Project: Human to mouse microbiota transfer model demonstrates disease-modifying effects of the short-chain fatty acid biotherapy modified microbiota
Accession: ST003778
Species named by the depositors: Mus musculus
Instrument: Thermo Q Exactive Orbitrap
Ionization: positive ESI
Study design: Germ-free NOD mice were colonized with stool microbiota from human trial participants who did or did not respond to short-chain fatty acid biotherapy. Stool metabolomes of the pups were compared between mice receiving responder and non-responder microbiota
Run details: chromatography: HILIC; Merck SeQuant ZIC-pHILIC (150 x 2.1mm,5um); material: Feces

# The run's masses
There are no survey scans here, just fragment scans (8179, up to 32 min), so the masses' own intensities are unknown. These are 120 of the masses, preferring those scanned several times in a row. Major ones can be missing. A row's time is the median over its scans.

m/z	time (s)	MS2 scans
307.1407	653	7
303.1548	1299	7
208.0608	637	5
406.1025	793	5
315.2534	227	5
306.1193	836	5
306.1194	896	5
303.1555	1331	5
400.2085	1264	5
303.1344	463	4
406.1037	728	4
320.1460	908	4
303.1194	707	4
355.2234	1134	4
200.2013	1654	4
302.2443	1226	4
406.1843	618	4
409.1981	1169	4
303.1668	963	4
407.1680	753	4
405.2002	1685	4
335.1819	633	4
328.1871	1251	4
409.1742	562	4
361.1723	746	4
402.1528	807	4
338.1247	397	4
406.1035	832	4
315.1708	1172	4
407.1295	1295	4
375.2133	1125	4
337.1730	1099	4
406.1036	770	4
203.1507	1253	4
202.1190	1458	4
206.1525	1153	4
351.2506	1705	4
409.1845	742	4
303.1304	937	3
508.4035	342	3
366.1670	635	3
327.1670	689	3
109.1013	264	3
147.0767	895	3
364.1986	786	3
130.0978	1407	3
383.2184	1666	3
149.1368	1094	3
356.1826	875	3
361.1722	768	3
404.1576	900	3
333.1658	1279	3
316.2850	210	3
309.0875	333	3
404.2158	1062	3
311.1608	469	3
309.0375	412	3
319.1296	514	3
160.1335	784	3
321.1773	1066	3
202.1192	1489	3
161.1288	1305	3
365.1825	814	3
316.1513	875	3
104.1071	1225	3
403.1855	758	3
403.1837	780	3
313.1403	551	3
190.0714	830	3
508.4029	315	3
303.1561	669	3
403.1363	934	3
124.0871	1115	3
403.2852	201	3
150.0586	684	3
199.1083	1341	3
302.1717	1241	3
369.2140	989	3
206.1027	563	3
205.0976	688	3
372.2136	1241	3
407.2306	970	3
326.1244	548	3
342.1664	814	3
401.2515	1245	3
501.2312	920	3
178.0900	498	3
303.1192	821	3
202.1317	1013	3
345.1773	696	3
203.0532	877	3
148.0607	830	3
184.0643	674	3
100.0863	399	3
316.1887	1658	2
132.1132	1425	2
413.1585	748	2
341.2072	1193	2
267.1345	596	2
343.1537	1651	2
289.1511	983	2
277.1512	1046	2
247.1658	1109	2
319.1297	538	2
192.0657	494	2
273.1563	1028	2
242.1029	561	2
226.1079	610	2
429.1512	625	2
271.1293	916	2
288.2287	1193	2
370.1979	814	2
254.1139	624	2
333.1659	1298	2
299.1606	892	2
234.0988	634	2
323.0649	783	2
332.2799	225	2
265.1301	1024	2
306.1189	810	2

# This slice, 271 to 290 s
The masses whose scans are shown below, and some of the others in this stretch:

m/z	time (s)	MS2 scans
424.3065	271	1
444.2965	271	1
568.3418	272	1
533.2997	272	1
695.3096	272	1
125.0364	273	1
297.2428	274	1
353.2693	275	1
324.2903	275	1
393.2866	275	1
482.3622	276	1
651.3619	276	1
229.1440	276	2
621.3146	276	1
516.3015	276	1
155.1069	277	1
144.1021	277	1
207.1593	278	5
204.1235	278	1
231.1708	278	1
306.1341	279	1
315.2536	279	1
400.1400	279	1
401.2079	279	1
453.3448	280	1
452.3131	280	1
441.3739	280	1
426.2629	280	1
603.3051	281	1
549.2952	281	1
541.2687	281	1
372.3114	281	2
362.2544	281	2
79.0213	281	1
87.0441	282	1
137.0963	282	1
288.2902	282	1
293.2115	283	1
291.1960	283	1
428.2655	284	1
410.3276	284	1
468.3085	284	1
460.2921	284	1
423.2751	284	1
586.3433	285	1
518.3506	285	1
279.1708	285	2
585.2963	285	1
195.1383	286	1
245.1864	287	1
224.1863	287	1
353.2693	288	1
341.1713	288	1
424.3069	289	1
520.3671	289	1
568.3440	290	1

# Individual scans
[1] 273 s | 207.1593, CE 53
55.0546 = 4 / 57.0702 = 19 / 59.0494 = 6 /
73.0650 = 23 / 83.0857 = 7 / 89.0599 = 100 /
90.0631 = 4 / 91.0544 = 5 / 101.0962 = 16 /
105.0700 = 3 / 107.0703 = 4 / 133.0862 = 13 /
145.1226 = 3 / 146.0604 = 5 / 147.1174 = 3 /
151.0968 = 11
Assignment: Ion formula C10H23O4+; adduct and structure open. Likely class: Organooxygen compounds.
Peaks:
m/z 151.0968 C6H15O4+ (loss of C4H8)
m/z 133.0862 C6H13O3+ (loss of C4H10O)
m/z 107.0703 C4H11O3+
m/z 101.0962 C6H13O+
m/z 91.0544 C7H7+
m/z 89.0599 C4H9O2+
m/z 83.0857 C6H11+
m/z 73.0650 C4H9O+
m/z 59.0494 C3H7O+
m/z 57.0702 C4H9+

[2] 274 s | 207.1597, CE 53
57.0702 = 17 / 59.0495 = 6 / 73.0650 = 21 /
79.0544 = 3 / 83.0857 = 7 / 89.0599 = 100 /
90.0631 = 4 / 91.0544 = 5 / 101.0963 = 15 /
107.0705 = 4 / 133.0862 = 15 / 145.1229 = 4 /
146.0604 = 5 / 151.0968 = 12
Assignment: [M+H]+ of C10H22O4; best candidate, uncertain: Triethylene glycol monobutyl ether, CCCCOCCOCCOCCO. Likely class: Organooxygen compounds.
Peaks:
m/z 151.0968 C6H15O4+ (loss of C4H8)
m/z 133.0862 C6H13O3+ (loss of C4H10O)
m/z 107.0705 C4H11O3+
m/z 101.0963 C6H13O+
m/z 91.0544 C7H7+
m/z 89.0599 C4H9O2+
m/z 83.0857 C6H11+
m/z 73.0650 C4H9O+
m/z 59.0495 C3H7O+
m/z 57.0702 C4H9+
Possible structures for C10H22O4 [M+H]+ (probability):
Triethylene glycol monobutyl ether, CCCCOCCOCCOCCO 0.69
none of these 0.31

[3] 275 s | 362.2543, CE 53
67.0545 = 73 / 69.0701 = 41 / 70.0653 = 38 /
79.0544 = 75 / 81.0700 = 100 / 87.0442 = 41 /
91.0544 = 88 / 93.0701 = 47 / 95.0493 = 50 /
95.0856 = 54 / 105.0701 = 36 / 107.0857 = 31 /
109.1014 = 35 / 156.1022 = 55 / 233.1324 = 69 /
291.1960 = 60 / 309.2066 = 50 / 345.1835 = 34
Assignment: Ion formula C18H36NO6+; adduct and structure open.
Peaks:
m/z 309.2066 C18H29O4+ (loss of 2 H2O + NH3)
m/z 291.1960 C18H27O3+
m/z 156.1022 C8H14NO2+
m/z 109.1014 C8H13+
m/z 107.0857 C8H11+
m/z 105.0701 C8H9+
m/z 95.0856 C7H11+
m/z 95.0493 C6H7O+
m/z 93.0701 C7H9+
m/z 91.0544 C7H7+
m/z 87.0442 C4H7O2+
m/z 81.0700 C6H9+
m/z 79.0544 C6H7+
m/z 69.0701 C5H9+
m/z 67.0545 C5H7+

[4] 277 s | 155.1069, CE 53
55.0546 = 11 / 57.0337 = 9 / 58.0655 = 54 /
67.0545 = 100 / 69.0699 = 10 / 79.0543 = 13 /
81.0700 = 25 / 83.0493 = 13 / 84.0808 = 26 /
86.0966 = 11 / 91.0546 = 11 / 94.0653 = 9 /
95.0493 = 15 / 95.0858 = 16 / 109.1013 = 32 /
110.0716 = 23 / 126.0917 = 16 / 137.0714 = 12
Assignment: Neutral losses: CH2O2 to 109.1013, C2H4O2 to 95.0858. Small ions: 126.0917 C7H12NO+, 110.0716 C5H8N3+, 109.1013 C8H13+, 95.0858 C7H11+, 95.0493 C6H7O+, 94.0653 C6H8N+, 86.0966 C5H12N+, 84.0808 C5H10N+, 83.0493 C5H7O+, 81.0700 C6H9+, 79.0543 C6H7+, 69.0699 C5H9+, 67.0545 C5H7+, 57.0337 C3H5O+, 55.0546 C4H7+. Formula: undetermined. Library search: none.

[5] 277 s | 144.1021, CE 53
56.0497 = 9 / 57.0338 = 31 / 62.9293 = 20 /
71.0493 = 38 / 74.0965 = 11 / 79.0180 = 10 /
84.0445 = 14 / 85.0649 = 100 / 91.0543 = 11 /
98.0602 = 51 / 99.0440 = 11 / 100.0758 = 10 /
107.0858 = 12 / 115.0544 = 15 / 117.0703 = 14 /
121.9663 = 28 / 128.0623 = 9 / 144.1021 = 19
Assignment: Ion formula C7H14NO2+; adduct and structure open.
Peaks:
m/z 144.1021 C7H14NO2+ precursor
m/z 100.0758 C5H10NO+ (loss of C2H4O)
m/z 99.0440 C5H7O2+ (loss of C2H7N)
m/z 98.0602 C5H8NO+ (loss of C2H6O)
m/z 91.0543 C7H7+ (loss of 2 H2O + NH3)
m/z 85.0649 C5H9O+ (loss of C2H5NO)
m/z 84.0445 C4H6NO+ (loss of C3H8O)
m/z 79.0180 C5H3O+
m/z 74.0965 C4H12N+ (loss of C3H2O2)
m/z 71.0493 C4H7O+ (loss of C3H7NO)
m/z 57.0338 C3H5O+ (loss of C4H9NO)
m/z 56.0497 C3H6N+ (loss of C4H8O2)

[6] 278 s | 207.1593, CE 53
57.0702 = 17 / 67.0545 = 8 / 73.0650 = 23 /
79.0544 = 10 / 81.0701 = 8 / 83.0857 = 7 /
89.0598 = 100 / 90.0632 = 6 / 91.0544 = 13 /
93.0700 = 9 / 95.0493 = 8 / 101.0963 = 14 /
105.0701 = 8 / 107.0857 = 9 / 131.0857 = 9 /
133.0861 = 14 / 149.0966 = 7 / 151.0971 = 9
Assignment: [M+H]+ of C10H22O4; best candidate, uncertain: Triethylene glycol monobutyl ether, CCCCOCCOCCOCCO.
Peaks:
m/z 151.0971 C6H15O4+ (loss of C4H8)
m/z 133.0861 C6H13O3+ (loss of C4H10O)
m/z 107.0857 C8H11+
m/z 105.0701 C8H9+
m/z 101.0963 C6H13O+
m/z 95.0493 C6H7O+
m/z 93.0700 C7H9+
m/z 91.0544 C7H7+
m/z 89.0598 C4H9O2+
m/z 83.0857 C6H11+
m/z 81.0701 C6H9+
m/z 79.0544 C6H7+
m/z 73.0650 C4H9O+
m/z 67.0545 C5H7+
m/z 57.0702 C4H9+
Possible structures for C10H22O4 [M+H]+ (probability):
Triethylene glycol monobutyl ether, CCCCOCCOCCOCCO 0.65
none of these 0.35

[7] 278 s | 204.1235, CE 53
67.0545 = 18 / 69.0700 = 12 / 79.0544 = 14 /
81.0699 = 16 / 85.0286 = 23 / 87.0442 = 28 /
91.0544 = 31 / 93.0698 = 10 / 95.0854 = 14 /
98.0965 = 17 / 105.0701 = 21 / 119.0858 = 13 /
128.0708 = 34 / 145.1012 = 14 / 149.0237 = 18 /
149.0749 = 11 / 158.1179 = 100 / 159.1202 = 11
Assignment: Ion formula C9H18NO4+; adduct and structure open. Likely class: Carboxylic acids and derivatives.
Peaks:
m/z 158.1179 C8H16NO2+ (loss of CH2O2)
m/z 128.0708 C6H10NO2+ (loss of C3H8O2)
m/z 105.0701 C8H9+
m/z 98.0965 C6H12N+
m/z 95.0854 C7H11+
m/z 93.0698 C7H9+
m/z 91.0544 C7H7+
m/z 87.0442 C4H7O2+
m/z 85.0286 C4H5O2+
m/z 81.0699 C6H9+
m/z 79.0544 C6H7+
m/z 69.0700 C5H9+
m/z 67.0545 C5H7+

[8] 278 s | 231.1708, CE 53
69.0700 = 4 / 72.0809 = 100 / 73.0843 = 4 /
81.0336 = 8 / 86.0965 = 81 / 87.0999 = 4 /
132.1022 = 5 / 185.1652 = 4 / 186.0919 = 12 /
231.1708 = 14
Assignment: C11H22N2O3, [M+H]+: ValylIsoleucine or an isomer (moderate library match). CCC(C)C(NC(=O)C(N)C(C)C)C(=O)O The isomer Leucylvaline (CC(C)CC(N)C(=O)NC(C(=O)O)C(C)C) fits about as well. Compound class: Organic acids and derivatives / Carboxylic acids and derivatives.
Peaks:
m/z 231.1708 C11H23N2O3+ precursor
m/z 185.1652 C10H21N2O+ (loss of CH2O2)
m/z 132.1022 C6H14NO2+ (loss of C5H9NO)
m/z 86.0965 C5H12N+
m/z 72.0809 C4H10N+

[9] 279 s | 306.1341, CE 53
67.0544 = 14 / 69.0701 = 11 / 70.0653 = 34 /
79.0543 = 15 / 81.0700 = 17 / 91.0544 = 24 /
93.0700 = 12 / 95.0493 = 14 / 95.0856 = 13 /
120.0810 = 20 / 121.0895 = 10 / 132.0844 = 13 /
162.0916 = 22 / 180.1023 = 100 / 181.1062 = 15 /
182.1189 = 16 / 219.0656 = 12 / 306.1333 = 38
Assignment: Tentative composition C16H20NO5+.
Peaks:
m/z 306.1333 C16H20NO5+ precursor
m/z 219.0656 C12H11O4+ (loss of C4H9NO)
m/z 180.1023 C10H14NO2+
m/z 162.0916 C10H12NO+
m/z 120.0810 C8H10N+
m/z 95.0856 C7H11+
m/z 95.0493 C6H7O+
m/z 93.0700 C7H9+
m/z 91.0544 C7H7+
m/z 81.0700 C6H9+
m/z 79.0543 C6H7+
m/z 70.0653 C4H8N+
m/z 69.0701 C5H9+
m/z 67.0544 C5H7+

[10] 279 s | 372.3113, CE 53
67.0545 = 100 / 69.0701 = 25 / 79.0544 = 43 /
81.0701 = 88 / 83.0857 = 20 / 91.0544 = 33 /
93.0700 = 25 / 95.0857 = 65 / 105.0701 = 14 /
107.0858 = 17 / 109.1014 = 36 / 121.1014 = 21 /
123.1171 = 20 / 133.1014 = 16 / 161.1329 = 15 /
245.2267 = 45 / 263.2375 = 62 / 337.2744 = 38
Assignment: Ion formula C21H42NO4+; adduct and structure open.
Peaks:
m/z 337.2744 C21H37O3+ (loss of H2O + NH3)
m/z 263.2375 C18H31O+
m/z 245.2267 C18H29+
m/z 161.1329 C12H17+
m/z 133.1014 C10H13+
m/z 123.1171 C9H15+
m/z 121.1014 C9H13+
m/z 109.1014 C8H13+
m/z 107.0858 C8H11+
m/z 105.0701 C8H9+
m/z 95.0857 C7H11+
m/z 93.0700 C7H9+
m/z 91.0544 C7H7+
m/z 83.0857 C6H11+
m/z 81.0701 C6H9+
m/z 79.0544 C6H7+
m/z 69.0701 C5H9+
m/z 67.0545 C5H7+

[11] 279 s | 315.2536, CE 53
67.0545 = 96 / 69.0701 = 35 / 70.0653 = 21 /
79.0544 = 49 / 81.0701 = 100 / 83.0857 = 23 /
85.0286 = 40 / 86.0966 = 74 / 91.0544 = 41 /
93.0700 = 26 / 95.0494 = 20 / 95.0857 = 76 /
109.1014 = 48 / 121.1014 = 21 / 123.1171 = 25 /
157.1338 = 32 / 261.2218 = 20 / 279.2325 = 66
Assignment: Neutral losses: 2 H2O to 279.2325, 3 H2O to 261.2218. Small ions: 123.1171 C9H15+, 109.1014 C8H13+, 95.0857 C7H11+, 95.0494 C6H7O+, 93.0700 C7H9+, 91.0544 C7H7+, 86.0966 C5H12N+, 85.0286 C4H5O2+, 83.0857 C6H11+, 81.0701 C6H9+, 79.0544 C6H7+, 70.0653 C4H8N+, 69.0701 C5H9+, 67.0545 C5H7+. Formula: undetermined. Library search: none.

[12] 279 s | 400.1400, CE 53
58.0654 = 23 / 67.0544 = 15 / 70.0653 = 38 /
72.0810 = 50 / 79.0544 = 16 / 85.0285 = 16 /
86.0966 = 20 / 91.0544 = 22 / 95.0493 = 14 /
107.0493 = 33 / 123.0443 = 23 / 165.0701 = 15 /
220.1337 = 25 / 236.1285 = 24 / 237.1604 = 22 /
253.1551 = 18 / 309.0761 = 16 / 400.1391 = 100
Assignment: Ion C21H22NO7+; neutral C21H21NO7, RDBE 12; structure open.
Peaks:
m/z 400.1391 C21H22NO7+ precursor
m/z 309.0761 C18H13O5+ (loss of C3H9NO2)
m/z 236.1285 C13H18NO3+
m/z 220.1337 C13H18NO2+
m/z 165.0701 C13H9+
m/z 123.0443 C7H7O2+
m/z 107.0493 C7H7O+
m/z 95.0493 C6H7O+
m/z 91.0544 C7H7+
m/z 86.0966 C5H12N+
m/z 85.0285 C4H5O2+
m/z 79.0544 C6H7+
m/z 72.0810 C4H10N+
m/z 70.0653 C4H8N+
m/z 67.0544 C5H7+
m/z 58.0654 C3H8N+

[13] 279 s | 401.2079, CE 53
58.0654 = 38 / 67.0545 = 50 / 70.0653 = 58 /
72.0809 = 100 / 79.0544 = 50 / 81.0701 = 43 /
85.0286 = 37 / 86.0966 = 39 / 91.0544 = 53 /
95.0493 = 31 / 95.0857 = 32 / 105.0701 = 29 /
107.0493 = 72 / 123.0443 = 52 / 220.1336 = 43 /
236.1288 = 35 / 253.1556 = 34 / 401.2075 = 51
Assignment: Ion C22H29N2O5+, likely [M+H]+ of C22H28N2O5; structure open.
Peaks:
m/z 401.2075 C22H29N2O5+ precursor
m/z 253.1556 C13H21N2O3+
m/z 236.1288 C13H18NO3+
m/z 220.1336 C13H18NO2+
m/z 123.0443 C7H7O2+
m/z 107.0493 C7H7O+
m/z 105.0701 C8H9+
m/z 95.0857 C7H11+
m/z 95.0493 C6H7O+
m/z 91.0544 C7H7+
m/z 86.0966 C5H12N+
m/z 85.0286 C4H5O2+
m/z 81.0701 C6H9+
m/z 79.0544 C6H7+
m/z 72.0809 C4H10N+
m/z 70.0653 C4H8N+
m/z 67.0545 C5H7+
m/z 58.0654 C3H8N+
Possible structures for C22H28N2O5 [M+H]+ (probability):
O=C(CCc1ccc(O)cc1)NCCCCNC(=O)CCc1ccc(O)c(O)c1 (in silico) 0.22
none of these 0.78

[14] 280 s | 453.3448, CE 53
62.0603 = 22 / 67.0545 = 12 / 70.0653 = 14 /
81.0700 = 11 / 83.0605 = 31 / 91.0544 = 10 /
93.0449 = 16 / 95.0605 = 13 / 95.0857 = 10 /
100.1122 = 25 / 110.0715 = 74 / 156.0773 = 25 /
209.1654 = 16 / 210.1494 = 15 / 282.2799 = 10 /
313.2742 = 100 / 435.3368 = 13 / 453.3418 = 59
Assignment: Tentative composition C24H45N4O4+.
Peaks:
m/z 453.3418 C24H45N4O4+ precursor
m/z 313.2742 C19H37O3+
m/z 282.2799 C18H36NO+
m/z 210.1494 C12H20NO2+
m/z 209.1654 C12H21N2O+
m/z 156.0773 C6H10N3O2+
m/z 110.0715 C5H8N3+
m/z 100.1122 C6H14N+
m/z 95.0857 C7H11+
m/z 95.0605 C5H7N2+
m/z 93.0449 C5H5N2+
m/z 91.0544 C7H7+
m/z 83.0605 C4H7N2+
m/z 81.0700 C6H9+
m/z 70.0653 C4H8N+
m/z 67.0545 C5H7+
m/z 62.0603 C2H8NO+
Possible structures for C24H44N4O4 [M+H]+ (probability):
O=C1CCCCC(=O)NCCCCCCNC(=O)CCCCC(=O)NCCCCCCN1 0.17
none of these 0.83

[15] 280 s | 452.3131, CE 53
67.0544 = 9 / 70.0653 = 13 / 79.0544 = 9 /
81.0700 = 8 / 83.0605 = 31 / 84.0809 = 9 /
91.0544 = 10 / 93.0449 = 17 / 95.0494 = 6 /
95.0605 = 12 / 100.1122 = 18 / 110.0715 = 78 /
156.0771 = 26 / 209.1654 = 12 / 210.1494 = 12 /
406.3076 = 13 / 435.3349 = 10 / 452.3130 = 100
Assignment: Ion C24H42N3O5+; neutral C24H41N3O5, RDBE 6; structure open.
Peaks:
m/z 452.3130 C24H42N3O5+ precursor
m/z 406.3076 C23H40N3O3+ (loss of CH2O2)
m/z 210.1494 C12H20NO2+
m/z 209.1654 C12H21N2O+
m/z 156.0771 C6H10N3O2+
m/z 110.0715 C5H8N3+
m/z 100.1122 C6H14N+
m/z 95.0605 C5H7N2+
m/z 95.0494 C6H7O+
m/z 93.0449 C5H5N2+
m/z 91.0544 C7H7+
m/z 84.0809 C5H10N+
m/z 83.0605 C4H7N2+
m/z 81.0700 C6H9+
m/z 79.0544 C6H7+
m/z 70.0653 C4H8N+
m/z 67.0544 C5H7+

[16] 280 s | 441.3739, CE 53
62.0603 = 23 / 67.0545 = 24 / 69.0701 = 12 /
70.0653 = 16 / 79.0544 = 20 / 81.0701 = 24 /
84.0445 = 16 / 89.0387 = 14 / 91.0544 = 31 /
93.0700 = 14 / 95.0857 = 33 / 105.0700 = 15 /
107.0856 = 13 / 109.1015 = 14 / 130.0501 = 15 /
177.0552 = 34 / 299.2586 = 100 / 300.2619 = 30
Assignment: Small ions: 130.0501 C5H8NO3+, 109.1015 C8H13+, 107.0856 C8H11+, 105.0700 C8H9+, 95.0857 C7H11+, 93.0700 C7H9+, 91.0544 C7H7+, 89.0387 C7H5+, 84.0445 C4H6NO+, 81.0701 C6H9+, 79.0544 C6H7+, 70.0653 C4H8N+, 69.0701 C5H9+, 67.0545 C5H7+, 62.0603 C2H8NO+. Formula: undetermined. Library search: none. The spectrum may be mixed.

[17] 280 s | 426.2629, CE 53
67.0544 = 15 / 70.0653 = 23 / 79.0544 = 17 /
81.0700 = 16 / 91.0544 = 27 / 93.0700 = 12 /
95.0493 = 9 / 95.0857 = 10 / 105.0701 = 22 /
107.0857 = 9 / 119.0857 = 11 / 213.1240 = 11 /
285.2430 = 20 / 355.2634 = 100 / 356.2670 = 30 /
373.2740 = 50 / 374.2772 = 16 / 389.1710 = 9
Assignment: Small ions: 119.0857 C9H11+, 107.0857 C8H11+, 105.0701 C8H9+, 95.0857 C7H11+, 95.0493 C6H7O+, 93.0700 C7H9+, 91.0544 C7H7+, 81.0700 C6H9+, 79.0544 C6H7+, 70.0653 C4H8N+, 67.0544 C5H7+. Formula: undetermined. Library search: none. The spectrum may be mixed.

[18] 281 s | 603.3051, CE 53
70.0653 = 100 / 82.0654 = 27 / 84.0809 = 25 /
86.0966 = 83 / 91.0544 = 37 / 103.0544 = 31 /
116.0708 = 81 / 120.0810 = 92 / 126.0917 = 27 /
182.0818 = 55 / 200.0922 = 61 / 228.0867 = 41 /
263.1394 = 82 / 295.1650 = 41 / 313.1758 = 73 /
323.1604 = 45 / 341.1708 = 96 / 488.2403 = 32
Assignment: Tentative composition C30H43N4O9+. Another ion of the same compound would help confirm this.
Peaks:
m/z 488.2403 C25H34N3O7+
m/z 341.1708 C16H25N2O6+
m/z 323.1604 C16H23N2O5+
m/z 313.1758 C15H25N2O5+
m/z 295.1650 C15H23N2O4+
m/z 263.1394 C14H19N2O3+
m/z 228.0867 C10H14NO5+
m/z 200.0922 C9H14NO4+
m/z 182.0818 C9H12NO3+
m/z 126.0917 C7H12NO+
m/z 120.0810 C8H10N+
m/z 116.0708 C5H10NO2+
m/z 103.0544 C8H7+
m/z 91.0544 C7H7+
m/z 86.0966 C5H12N+
m/z 84.0809 C5H10N+
m/z 82.0654 C5H8N+
m/z 70.0653 C4H8N+

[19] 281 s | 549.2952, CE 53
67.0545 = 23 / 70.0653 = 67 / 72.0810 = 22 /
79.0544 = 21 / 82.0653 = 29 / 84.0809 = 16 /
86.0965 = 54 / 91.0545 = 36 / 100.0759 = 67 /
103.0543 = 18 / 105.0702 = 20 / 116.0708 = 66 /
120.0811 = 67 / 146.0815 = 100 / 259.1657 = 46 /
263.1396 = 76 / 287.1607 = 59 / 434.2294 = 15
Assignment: Ion C27H41N4O8+, likely [M+H]+ of C27H40N4O8; structure open.
Peaks:
m/z 434.2294 C22H32N3O6+
m/z 287.1607 C13H23N2O5+
m/z 263.1396 C14H19N2O3+
m/z 259.1657 C12H23N2O4+
m/z 146.0815 C6H12NO3+
m/z 120.0811 C8H10N+
m/z 116.0708 C5H10NO2+
m/z 105.0702 C8H9+
m/z 103.0543 C8H7+
m/z 100.0759 C5H10NO+
m/z 91.0545 C7H7+
m/z 86.0965 C5H12N+
m/z 84.0809 C5H10N+
m/z 82.0653 C5H8N+
m/z 79.0544 C6H7+
m/z 72.0810 C4H10N+
m/z 70.0653 C4H8N+
m/z 67.0545 C5H7+

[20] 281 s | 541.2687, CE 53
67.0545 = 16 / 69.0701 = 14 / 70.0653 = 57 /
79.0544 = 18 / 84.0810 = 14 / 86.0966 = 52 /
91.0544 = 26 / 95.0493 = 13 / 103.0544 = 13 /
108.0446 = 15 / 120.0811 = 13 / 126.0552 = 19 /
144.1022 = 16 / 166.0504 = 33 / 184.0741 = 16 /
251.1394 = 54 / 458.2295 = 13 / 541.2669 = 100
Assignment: Small ions: 144.1022 C7H14NO2+, 126.0552 C6H8NO2+, 120.0811 C8H10N+, 108.0446 C6H6NO+, 103.0544 C8H7+, 95.0493 C6H7O+, 91.0544 C7H7+, 86.0966 C5H12N+, 84.0810 C5H10N+, 79.0544 C6H7+, 70.0653 C4H8N+, 69.0701 C5H9+, 67.0545 C5H7+. Formula: undetermined. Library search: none.

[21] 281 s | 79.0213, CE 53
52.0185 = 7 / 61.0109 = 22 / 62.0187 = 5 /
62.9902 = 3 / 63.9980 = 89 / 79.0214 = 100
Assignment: Likely Dimethyl sulfoxide, C[S+](C)[O-] or a close isomer (C2H6OS, [M+H]+).
Peaks:
m/z 79.0214 C2H7OS+ precursor
m/z 61.0109 C2H5S+ (loss of H2O)
Possible structures for C2H6OS [M+H]+ (probability):
Dimethyl sulfoxide, C[S+](C)[O-] 0.39
none of these 0.61

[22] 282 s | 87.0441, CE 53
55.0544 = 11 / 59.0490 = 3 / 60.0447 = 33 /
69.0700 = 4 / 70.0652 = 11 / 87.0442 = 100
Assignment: Small ions: 59.0490 C3H7O+, 55.0544 C4H7+. Formula: undetermined. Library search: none.

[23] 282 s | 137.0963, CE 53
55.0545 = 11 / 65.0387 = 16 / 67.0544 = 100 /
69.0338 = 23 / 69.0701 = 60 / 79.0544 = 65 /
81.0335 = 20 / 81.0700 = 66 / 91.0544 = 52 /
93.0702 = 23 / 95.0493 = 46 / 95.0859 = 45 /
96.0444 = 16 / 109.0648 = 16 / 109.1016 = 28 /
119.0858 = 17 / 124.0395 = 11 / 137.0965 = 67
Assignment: Ion formula C9H13O+; adduct and structure open.
Peaks:
m/z 137.0965 C9H13O+ precursor
m/z 119.0858 C9H11+ (loss of H2O)
m/z 109.1016 C8H13+ (loss of CO)
m/z 109.0648 C7H9O+ (loss of C2H4)
m/z 95.0859 C7H11+ (loss of C2H2O)
m/z 95.0493 C6H7O+ (loss of C3H6)
m/z 93.0702 C7H9+ (loss of C2H4O)
m/z 91.0544 C7H7+ (loss of C2H6O)
m/z 81.0700 C6H9+ (loss of C3H4O)
m/z 81.0335 C5H5O+ (loss of C4H8)
m/z 79.0544 C6H7+ (loss of C3H6O)
m/z 69.0701 C5H9+ (loss of C4H4O)
m/z 69.0338 C4H5O+ (loss of C5H8)
m/z 67.0544 C5H7+ (loss of C4H6O)
m/z 65.0387 C5H5+ (loss of C4H8O)
m/z 55.0545 C4H7+ (loss of C5H6O)

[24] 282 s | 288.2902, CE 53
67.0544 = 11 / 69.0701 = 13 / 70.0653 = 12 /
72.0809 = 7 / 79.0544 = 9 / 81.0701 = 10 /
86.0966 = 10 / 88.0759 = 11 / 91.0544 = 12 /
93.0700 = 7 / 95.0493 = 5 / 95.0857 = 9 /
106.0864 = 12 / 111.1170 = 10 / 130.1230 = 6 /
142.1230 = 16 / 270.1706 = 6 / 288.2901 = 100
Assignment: Tentative composition C17H38NO2+.
Peaks:
m/z 288.2901 C17H38NO2+ precursor
m/z 142.1230 C8H16NO+
m/z 130.1230 C7H16NO+
m/z 111.1170 C8H15+
m/z 106.0864 C4H12NO2+
m/z 95.0857 C7H11+
m/z 93.0700 C7H9+
m/z 88.0759 C4H10NO+
m/z 86.0966 C5H12N+
m/z 81.0701 C6H9+
m/z 79.0544 C6H7+
m/z 72.0809 C4H10N+
m/z 70.0653 C4H8N+
m/z 69.0701 C5H9+
m/z 67.0544 C5H7+
Possible structures for C17H34O2 [M+NH4]+ (probability):
FA 17:0, CCCCCCCCCCCCCCCCC(=O)O 0.26
Methyl hexadecanoate, CCCCCCCCCCCCCCCC(=O)OC 0.03
none of these 0.71

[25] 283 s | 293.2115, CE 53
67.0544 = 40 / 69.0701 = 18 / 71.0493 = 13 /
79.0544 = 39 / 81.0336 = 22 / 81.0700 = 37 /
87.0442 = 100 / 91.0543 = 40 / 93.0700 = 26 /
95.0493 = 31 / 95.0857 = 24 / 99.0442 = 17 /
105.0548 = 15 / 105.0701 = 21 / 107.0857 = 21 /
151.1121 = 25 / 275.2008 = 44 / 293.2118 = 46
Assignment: Ion formula C18H29O3+; adduct and structure open.
Peaks:
m/z 293.2118 C18H29O3+ precursor
m/z 275.2008 C18H27O2+ (loss of H2O)
m/z 151.1121 C10H15O+
m/z 107.0857 C8H11+
m/z 105.0701 C8H9+
m/z 105.0548 C4H9O3+
m/z 99.0442 C5H7O2+
m/z 95.0857 C7H11+
m/z 95.0493 C6H7O+
m/z 93.0700 C7H9+
m/z 91.0543 C7H7+
m/z 87.0442 C4H7O2+
m/z 81.0700 C6H9+
m/z 81.0336 C5H5O+
m/z 79.0544 C6H7+
m/z 71.0493 C4H7O+
m/z 69.0701 C5H9+
m/z 67.0544 C5H7+

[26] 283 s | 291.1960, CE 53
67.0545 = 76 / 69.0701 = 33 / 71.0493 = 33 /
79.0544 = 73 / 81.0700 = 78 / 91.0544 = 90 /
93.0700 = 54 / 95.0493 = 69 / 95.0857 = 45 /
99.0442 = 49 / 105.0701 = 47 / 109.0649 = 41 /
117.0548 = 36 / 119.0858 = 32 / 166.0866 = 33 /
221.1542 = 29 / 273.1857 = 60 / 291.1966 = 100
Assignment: Neutral losses: H2O to 273.1857. Small ions: 119.0858 C9H11+, 117.0548 C5H9O3+, 109.0649 C7H9O+, 105.0701 C8H9+, 99.0442 C5H7O2+, 95.0857 C7H11+, 95.0493 C6H7O+, 93.0700 C7H9+, 91.0544 C7H7+, 81.0700 C6H9+, 79.0544 C6H7+, 71.0493 C4H7O+, 69.0701 C5H9+, 67.0545 C5H7+. Formula: undetermined. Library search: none.

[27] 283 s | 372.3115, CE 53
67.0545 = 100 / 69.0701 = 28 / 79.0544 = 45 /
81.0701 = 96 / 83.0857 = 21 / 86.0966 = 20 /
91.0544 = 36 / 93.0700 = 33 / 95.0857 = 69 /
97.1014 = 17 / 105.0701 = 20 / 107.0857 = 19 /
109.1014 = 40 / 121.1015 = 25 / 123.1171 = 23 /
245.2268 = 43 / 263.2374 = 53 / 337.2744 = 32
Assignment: Ion formula C21H42NO4+; adduct and structure open.
Peaks:
m/z 337.2744 C21H37O3+ (loss of H2O + NH3)
m/z 263.2374 C18H31O+
m/z 245.2268 C18H29+
m/z 123.1171 C9H15+
m/z 121.1015 C9H13+
m/z 109.1014 C8H13+
m/z 107.0857 C8H11+
m/z 105.0701 C8H9+
m/z 97.1014 C7H13+
m/z 95.0857 C7H11+
m/z 93.0700 C7H9+
m/z 91.0544 C7H7+
m/z 83.0857 C6H11+
m/z 81.0701 C6H9+
m/z 79.0544 C6H7+
m/z 69.0701 C5H9+
m/z 67.0545 C5H7+

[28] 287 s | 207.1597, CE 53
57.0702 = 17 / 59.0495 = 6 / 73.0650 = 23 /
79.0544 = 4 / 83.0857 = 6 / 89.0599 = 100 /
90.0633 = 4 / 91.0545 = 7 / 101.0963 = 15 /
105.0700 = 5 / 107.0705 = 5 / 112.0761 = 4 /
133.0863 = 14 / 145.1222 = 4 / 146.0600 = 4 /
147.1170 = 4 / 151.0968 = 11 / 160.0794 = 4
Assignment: Ion formula C10H23O4+; adduct and structure open.
Peaks:
m/z 151.0968 C6H15O4+ (loss of C4H8)
m/z 133.0863 C6H13O3+ (loss of C4H10O)
m/z 107.0705 C4H11O3+
m/z 105.0700 C8H9+
m/z 101.0963 C6H13O+
m/z 91.0545 C7H7+
m/z 89.0599 C4H9O2+
m/z 83.0857 C6H11+
m/z 79.0544 C6H7+
m/z 73.0650 C4H9O+
m/z 59.0495 C3H7O+
m/z 57.0702 C4H9+

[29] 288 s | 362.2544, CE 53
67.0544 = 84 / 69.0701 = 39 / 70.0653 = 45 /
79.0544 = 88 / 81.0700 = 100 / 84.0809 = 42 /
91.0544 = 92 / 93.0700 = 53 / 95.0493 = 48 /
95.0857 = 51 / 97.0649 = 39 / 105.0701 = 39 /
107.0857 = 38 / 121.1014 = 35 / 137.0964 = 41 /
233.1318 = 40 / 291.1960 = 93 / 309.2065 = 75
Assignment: Ion formula C18H36NO6+; adduct and structure open.
Peaks:
m/z 309.2065 C18H29O4+ (loss of 2 H2O + NH3)
m/z 291.1960 C18H27O3+
m/z 137.0964 C9H13O+
m/z 121.1014 C9H13+
m/z 107.0857 C8H11+
m/z 105.0701 C8H9+
m/z 97.0649 C6H9O+
m/z 95.0857 C7H11+
m/z 95.0493 C6H7O+
m/z 93.0700 C7H9+
m/z 91.0544 C7H7+
m/z 81.0700 C6H9+
m/z 79.0544 C6H7+
m/z 69.0701 C5H9+
m/z 67.0544 C5H7+

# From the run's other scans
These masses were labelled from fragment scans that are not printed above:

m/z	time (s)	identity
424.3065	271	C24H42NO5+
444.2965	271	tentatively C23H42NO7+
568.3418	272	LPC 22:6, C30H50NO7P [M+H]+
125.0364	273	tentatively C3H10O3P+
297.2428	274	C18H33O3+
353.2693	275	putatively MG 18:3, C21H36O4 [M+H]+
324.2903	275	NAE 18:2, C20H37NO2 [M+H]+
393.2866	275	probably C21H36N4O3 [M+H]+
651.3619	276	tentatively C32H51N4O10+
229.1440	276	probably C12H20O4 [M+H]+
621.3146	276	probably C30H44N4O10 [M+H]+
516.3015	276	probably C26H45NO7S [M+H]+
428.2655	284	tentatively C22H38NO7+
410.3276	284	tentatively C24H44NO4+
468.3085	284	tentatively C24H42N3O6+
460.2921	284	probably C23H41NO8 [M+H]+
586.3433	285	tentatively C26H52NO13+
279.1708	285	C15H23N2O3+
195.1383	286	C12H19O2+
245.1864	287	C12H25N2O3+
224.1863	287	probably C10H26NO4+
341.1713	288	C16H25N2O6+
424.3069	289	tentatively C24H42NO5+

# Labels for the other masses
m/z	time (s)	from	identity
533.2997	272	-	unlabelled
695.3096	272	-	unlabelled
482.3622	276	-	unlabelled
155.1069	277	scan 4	unlabelled
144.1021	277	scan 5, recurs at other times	C7H14NO2+ (perhaps background, or a peak's tail)
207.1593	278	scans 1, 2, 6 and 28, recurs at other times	tentatively Triethylene glycol monobutyl ether, C10H22O4 [M+H]+, usually a lab contaminant (perhaps background, or a peak's tail)
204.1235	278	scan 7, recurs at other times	C9H18NO4+ (perhaps background, or a peak's tail)
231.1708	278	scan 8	tentatively ValylIsoleucine or an isomer, C11H22N2O3 [M+H]+
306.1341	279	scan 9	tentatively C16H20NO5+
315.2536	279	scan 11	unlabelled
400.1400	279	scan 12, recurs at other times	C21H22NO7+ (perhaps background, or a peak's tail)
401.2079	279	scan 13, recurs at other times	probably C22H28N2O5 [M+H]+ (perhaps background, or a peak's tail)
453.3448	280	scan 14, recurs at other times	tentatively C24H45N4O4+ (perhaps background, or a peak's tail)
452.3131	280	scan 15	C24H42N3O5+
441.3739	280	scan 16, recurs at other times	unlabelled (perhaps background, or a peak's tail)
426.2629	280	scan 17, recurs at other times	unlabelled (perhaps background, or a peak's tail)
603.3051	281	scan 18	tentatively C30H43N4O9+
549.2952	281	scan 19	probably C27H40N4O8 [M+H]+
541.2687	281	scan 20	unlabelled
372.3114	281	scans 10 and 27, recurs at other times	C21H42NO4+ (perhaps background, or a peak's tail)
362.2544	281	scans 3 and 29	C18H36NO6+
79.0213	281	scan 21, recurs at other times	likely Dimethyl sulfoxide or an isomer, C2H6OS [M+H]+, usually a lab contaminant (perhaps background, or a peak's tail)
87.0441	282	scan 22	unlabelled
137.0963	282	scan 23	C9H13O+
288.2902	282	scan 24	tentatively C17H38NO2+
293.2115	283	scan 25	C18H29O3+
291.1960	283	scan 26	unlabelled
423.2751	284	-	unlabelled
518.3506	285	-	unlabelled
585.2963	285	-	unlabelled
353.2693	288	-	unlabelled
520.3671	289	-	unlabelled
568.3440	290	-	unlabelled